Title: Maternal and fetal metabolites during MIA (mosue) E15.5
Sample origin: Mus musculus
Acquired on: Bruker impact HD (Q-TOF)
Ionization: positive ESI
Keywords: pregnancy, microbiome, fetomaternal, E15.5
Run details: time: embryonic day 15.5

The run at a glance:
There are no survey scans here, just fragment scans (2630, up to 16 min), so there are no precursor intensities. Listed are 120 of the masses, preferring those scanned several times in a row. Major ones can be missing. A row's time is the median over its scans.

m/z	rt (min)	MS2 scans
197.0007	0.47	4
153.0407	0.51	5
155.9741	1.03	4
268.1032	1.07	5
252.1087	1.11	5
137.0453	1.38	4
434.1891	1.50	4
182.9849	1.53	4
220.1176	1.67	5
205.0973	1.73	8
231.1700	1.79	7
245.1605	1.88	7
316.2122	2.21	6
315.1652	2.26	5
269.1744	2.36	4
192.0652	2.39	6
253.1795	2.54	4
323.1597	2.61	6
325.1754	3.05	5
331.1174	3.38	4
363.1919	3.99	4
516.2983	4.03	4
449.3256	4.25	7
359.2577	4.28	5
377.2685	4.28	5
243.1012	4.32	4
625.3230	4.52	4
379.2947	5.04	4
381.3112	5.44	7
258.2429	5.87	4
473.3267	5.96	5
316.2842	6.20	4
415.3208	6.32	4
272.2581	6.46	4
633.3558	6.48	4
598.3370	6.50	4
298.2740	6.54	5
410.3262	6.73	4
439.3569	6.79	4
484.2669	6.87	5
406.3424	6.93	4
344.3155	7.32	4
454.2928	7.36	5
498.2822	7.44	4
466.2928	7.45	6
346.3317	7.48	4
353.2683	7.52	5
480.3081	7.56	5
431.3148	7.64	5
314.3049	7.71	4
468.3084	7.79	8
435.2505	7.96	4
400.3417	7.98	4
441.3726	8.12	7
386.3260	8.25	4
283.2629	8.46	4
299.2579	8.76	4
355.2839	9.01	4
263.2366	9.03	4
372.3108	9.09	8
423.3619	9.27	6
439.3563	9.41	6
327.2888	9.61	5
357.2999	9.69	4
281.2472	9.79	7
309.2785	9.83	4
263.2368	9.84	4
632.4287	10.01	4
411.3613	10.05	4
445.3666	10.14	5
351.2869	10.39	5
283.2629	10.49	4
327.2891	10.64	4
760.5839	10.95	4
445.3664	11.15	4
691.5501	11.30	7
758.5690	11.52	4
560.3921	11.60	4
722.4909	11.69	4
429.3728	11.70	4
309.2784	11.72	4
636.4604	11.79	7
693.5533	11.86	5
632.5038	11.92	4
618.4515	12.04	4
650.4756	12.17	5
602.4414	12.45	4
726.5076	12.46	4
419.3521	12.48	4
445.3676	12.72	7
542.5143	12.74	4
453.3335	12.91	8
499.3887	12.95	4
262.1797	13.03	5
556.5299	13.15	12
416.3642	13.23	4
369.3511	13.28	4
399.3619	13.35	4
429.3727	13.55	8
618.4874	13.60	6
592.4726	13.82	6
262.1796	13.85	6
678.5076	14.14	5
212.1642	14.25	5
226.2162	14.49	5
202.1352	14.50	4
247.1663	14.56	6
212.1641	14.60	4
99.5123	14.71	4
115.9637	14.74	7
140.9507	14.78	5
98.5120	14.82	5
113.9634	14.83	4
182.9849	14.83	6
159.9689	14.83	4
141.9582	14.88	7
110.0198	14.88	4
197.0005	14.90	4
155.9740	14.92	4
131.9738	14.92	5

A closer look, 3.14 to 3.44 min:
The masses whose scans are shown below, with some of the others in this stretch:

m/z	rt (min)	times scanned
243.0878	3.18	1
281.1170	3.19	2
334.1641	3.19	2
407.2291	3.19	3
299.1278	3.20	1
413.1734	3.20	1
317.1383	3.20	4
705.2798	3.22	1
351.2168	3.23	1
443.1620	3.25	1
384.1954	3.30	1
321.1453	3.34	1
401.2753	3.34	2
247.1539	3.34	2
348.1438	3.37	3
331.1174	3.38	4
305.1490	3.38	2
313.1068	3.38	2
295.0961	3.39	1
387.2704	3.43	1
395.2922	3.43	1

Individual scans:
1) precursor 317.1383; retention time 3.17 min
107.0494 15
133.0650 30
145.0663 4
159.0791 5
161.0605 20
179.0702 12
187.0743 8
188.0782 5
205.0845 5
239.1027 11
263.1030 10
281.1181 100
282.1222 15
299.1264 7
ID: Precursor loses 2 H2O to 281.1181. The ion is C18H21O5+. Another ion of the same compound would help confirm this.

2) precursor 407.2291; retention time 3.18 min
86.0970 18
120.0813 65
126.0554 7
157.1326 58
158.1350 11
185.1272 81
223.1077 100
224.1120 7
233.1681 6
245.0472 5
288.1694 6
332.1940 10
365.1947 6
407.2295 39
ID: Ion C20H31N4O5+, likely [M+H]+ of C20H30N4O5; structure open. Likely class: Polypeptides.
Chance of each structure for C20H30N4O5 [M+H]+:
- CC(C)CC(NC(=O)C(C)N)C(=O)NC(Cc1ccccc1)C(=O)NCC(=O)O (in silico) 0.15
- CCC(C)C(NC(=O)C(C)N)C(=O)NC(Cc1ccccc1)C(=O)NCC(=O)O (in silico) 0.05
- something else 0.80

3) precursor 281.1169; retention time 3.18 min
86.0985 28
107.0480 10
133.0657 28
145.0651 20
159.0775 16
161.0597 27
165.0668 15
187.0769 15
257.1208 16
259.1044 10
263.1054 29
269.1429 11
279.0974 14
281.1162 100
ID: Precursor loses H2O to 263.1054. The ion is C18H17O3+.

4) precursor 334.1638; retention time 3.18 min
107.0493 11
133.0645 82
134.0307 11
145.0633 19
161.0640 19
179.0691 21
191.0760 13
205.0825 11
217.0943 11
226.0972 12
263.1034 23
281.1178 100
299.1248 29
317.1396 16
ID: The ion is C18H24NO5+.

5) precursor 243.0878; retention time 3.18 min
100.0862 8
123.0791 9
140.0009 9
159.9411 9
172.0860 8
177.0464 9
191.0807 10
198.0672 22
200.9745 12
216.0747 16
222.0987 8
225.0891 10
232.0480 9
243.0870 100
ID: Precursor loses CH3NO to 198.0672. Best ion formula, uncertain: C12H11N4O2+.

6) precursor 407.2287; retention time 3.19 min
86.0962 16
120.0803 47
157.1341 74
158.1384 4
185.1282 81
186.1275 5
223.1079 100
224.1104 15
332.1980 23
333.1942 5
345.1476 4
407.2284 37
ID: Ion C20H31N4O5+, likely [M+H]+ of C20H30N4O5; structure open. Likely class: Polypeptides.
Chance of each structure for C20H30N4O5 [M+H]+:
- CC(C)CC(NC(=O)C(C)N)C(=O)NC(Cc1ccccc1)C(=O)NCC(=O)O (in silico) 0.15
- CCC(C)C(NC(=O)C(C)N)C(=O)NC(Cc1ccccc1)C(=O)NCC(=O)O (in silico) 0.05
- something else 0.80

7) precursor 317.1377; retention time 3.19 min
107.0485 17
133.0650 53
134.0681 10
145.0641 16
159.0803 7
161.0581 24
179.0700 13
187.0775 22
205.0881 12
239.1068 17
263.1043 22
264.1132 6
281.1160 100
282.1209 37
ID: Ion C18H21O5+, likely [M+H]+ of C18H20O5; structure open.

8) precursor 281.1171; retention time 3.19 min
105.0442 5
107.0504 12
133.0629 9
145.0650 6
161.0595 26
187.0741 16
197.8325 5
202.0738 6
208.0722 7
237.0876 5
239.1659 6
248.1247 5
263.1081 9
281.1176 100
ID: The ion is C18H17O3+.

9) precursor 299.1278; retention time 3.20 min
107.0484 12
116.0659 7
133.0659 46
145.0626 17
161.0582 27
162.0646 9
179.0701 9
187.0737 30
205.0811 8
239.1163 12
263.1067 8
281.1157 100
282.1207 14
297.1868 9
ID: Elutes with scan 7, and together they fit one molecule, C18H20O5, as [M+H]+ there and [M+H-H2O]+ here. From this scan alone: Tentatively Enterolactone, O=C1OCC(Cc2cccc(O)c2)C1Cc1cccc(O)c1 (C18H18O4, [M+H]+).

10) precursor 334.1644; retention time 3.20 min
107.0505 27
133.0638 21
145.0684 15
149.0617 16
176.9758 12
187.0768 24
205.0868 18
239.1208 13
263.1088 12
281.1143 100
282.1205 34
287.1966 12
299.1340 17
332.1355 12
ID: Elutes with scan 7, and together they fit one molecule, C18H20O5, as [M+H]+ there and [M+NH4]+ here. The ion is then C18H24NO5+.

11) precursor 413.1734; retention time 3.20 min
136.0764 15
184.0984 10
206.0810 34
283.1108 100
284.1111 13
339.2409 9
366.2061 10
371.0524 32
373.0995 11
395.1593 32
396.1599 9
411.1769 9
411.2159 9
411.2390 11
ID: Best ion formula, uncertain: C19H29N2O6S+.

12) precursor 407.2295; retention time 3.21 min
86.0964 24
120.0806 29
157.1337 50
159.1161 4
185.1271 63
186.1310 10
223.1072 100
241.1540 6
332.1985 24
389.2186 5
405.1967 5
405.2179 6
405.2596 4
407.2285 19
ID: Ion C20H31N4O5+, likely [M+H]+ of C20H30N4O5; structure open. Likely class: Polypeptides.
Chance of each structure for C20H30N4O5 [M+H]+:
- CC(C)CC(NC(=O)C(C)N)C(=O)NC(Cc1ccccc1)C(=O)NCC(=O)O (in silico) 0.15
- CCC(C)C(NC(=O)C(C)N)C(=O)NC(Cc1ccccc1)C(=O)NCC(=O)O (in silico) 0.05
- something else 0.80

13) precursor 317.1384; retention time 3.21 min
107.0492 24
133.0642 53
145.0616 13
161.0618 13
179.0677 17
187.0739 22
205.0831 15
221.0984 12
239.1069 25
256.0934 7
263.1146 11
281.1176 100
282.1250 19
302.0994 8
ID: The ion is C18H21O5+. Another ion of the same compound would help confirm this.

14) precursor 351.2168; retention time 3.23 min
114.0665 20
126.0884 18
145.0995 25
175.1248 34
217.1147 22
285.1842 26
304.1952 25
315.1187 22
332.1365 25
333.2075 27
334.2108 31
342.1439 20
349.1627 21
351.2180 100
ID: Best ion formula, uncertain: C20H31O5+. Much of the strong signal is not assigned to this ion.

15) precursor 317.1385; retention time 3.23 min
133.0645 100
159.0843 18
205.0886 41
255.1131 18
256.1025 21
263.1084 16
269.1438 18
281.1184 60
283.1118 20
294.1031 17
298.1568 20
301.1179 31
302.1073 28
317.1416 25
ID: Precursor loses 2 H2O to 281.1184. Best ion formula, uncertain: C18H21O5+. Another ion of the same compound would help confirm this. Much of the strong signal is not assigned to this ion.

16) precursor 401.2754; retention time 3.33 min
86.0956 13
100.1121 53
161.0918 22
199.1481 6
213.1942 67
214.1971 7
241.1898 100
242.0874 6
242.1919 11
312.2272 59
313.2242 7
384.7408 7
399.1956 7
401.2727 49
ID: Fragments with one fitting formula: 161.0918 C6H13N2O3+, 100.1121 C6H14N+. No formula scored well. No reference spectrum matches.

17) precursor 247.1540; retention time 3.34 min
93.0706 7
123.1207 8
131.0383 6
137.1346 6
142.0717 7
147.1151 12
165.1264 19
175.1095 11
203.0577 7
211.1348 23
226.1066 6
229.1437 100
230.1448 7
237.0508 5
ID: Precursor loses H2O to 229.1437. Formula candidates: C12H23O5+, score 0.48. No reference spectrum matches.

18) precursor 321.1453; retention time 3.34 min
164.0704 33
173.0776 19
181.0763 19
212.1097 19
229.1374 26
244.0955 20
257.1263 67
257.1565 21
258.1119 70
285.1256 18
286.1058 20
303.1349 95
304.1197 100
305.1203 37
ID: Precursor loses NH3 to 304.1197, H2O to 303.1349. No formula scored well. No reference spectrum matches.

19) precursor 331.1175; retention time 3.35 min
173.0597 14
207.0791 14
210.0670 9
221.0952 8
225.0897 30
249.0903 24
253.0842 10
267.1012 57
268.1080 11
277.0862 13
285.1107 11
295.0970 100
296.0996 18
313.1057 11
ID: Precursor loses H2O to 313.1057, 2 H2O to 295.0970, 3 H2O to 277.0862, CH2O2 + H2O to 267.1012. Ion C18H19O6+, likely [M+H]+ of C18H18O6; structure open.
Chance of each structure for C18H18O6 [M+H]+:
- O=C(O)CCc1ccc(O)c(-c2cc(CCC(=O)O)ccc2O)c1 0.26
- O=C(O)CCc1ccc(Oc2cc(CCC(=O)O)ccc2O)cc1 0.08
- something else 0.66

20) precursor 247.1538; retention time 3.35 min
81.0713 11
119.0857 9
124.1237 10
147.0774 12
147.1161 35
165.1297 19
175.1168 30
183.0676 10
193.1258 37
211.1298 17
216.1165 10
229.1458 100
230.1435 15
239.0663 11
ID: No formula scored well. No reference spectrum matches.

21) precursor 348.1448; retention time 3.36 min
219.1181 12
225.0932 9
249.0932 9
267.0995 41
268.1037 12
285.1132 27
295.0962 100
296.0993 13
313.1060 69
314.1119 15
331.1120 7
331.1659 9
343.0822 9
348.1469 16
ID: Elutes with scan 19, and the two masses fit one molecule, C18H18O6, as [M+H]+ there and [M+NH4]+ here. So this ion is probably C18H22NO6+.

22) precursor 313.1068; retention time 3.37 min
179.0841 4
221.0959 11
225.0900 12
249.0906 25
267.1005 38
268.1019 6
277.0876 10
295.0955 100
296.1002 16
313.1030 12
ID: Appears at about the same time as scan 19, and the two masses fit one molecule, C18H18O6, as [M+H]+ there and [M+H-H2O]+ here. The ion is then C18H17O5+.

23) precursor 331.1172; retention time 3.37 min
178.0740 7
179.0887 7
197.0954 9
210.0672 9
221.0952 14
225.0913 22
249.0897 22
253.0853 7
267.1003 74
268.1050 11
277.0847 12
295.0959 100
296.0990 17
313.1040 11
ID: Precursor loses 2 H2O to 295.0959, 3 H2O to 277.0847, CH2O2 + H2O to 267.1003. Ion C18H19O6+, likely [M+H]+ of C18H18O6; structure open.
Chance of each structure for C18H18O6 [M+H]+:
- O=C(O)CCc1ccc(O)c(-c2cc(CCC(=O)O)ccc2O)c1 0.26
- O=C(O)CCc1ccc(Oc2cc(CCC(=O)O)ccc2O)cc1 0.08
- something else 0.66

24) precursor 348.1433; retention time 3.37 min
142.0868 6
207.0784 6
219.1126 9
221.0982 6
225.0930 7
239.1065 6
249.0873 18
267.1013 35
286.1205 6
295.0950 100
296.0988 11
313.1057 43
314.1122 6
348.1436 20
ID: Elutes with scan 19, and together they fit one molecule, C18H18O6, as [M+H]+ there and [M+NH4]+ here. The ion is then C18H22NO6+.

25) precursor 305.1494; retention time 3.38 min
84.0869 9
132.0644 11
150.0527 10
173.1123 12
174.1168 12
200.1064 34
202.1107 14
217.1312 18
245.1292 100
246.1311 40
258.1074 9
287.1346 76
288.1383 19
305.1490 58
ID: Precursor loses C2H4O2 to 245.1292. Ion C16H21N2O4+, likely [M+H]+ of C16H20N2O4; structure open.

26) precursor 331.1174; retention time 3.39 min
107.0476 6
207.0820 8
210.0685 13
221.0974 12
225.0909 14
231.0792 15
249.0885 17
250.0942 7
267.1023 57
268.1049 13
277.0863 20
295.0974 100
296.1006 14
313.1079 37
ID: Precursor loses 3 H2O to 277.0863, CH2O2 + H2O to 267.1023. Ion C18H19O6+, likely [M+H]+ of C18H18O6; structure open.

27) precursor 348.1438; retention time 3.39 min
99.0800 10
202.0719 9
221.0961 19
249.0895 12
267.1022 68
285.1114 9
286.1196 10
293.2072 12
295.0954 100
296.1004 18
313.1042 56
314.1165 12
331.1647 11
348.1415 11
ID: Appears at about the same time as scan 19, and together they fit one molecule, C18H18O6, as [M+H]+ there and [M+NH4]+ here. That would make the ion C18H22NO6+.

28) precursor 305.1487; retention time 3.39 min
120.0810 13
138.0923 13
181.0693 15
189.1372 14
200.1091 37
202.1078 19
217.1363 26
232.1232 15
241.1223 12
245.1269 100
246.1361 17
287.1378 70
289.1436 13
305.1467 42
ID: Precursor loses H2O to 287.1378, C2H4O2 to 245.1269. Best ion formula, uncertain: C16H21N2O4+. This scan alone may not settle the call.

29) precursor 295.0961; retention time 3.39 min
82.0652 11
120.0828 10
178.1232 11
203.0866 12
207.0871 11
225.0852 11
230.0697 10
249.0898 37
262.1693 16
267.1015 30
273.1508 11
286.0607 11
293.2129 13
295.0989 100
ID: Precursor loses CO to 267.1015, CH2O2 to 249.0898. Fragments with one fitting formula: 82.0652 C5H8N+. No formula scored well. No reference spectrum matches.

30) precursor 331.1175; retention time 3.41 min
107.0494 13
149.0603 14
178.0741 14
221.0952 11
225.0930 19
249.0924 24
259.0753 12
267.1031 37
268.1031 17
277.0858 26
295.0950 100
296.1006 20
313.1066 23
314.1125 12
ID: Precursor loses H2O to 313.1066, 2 H2O to 295.0950, 3 H2O to 277.0858. Ion C18H19O6+, likely [M+H]+ of C18H18O6; structure open.

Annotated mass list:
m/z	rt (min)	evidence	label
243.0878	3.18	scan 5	tentatively C12H11N4O2+
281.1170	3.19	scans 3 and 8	probably C18H17O3+
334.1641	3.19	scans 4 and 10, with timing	probably [M+NH4]+ of the molecule that gives 317.1383 (C18H20O5)
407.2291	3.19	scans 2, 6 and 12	probably C20H30N4O5 [M+H]+
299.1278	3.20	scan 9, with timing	tentatively Enterolactone, C18H18O4 [M+H]+, though it may just be [M+H-H2O]+ of the molecule that gives 317.1383 (C18H20O5)
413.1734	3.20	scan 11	tentatively C19H29N2O6S+
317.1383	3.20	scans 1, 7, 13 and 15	probably C18H20O5 [M+H]+
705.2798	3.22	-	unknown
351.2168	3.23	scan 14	tentatively C20H31O5+ (the spectrum may be mixed)
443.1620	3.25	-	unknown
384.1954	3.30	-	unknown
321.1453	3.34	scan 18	unknown
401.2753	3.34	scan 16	unknown
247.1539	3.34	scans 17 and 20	unknown
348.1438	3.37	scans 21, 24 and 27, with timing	probably [M+NH4]+ of the molecule that gives 331.1174 (C18H18O6)
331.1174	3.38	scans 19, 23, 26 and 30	probably C18H18O6 [M+H]+
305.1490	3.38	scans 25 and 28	probably C16H20N2O4 [M+H]+
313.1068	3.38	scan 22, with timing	probably [M+H-H2O]+ of the molecule that gives 331.1174 (C18H18O6)
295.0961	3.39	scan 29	unknown
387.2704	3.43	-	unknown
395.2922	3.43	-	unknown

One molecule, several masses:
- At 3.20 min, 2 masses probably come from one molecule, C18H20O5: 317.1383 [M+H]+ and 334.1641 [M+NH4]+.
- At 3.38 min, 3 masses probably come from one molecule, C18H18O6: 331.1174 [M+H]+, 348.1438 [M+NH4]+ and 313.1068 [M+H-H2O]+.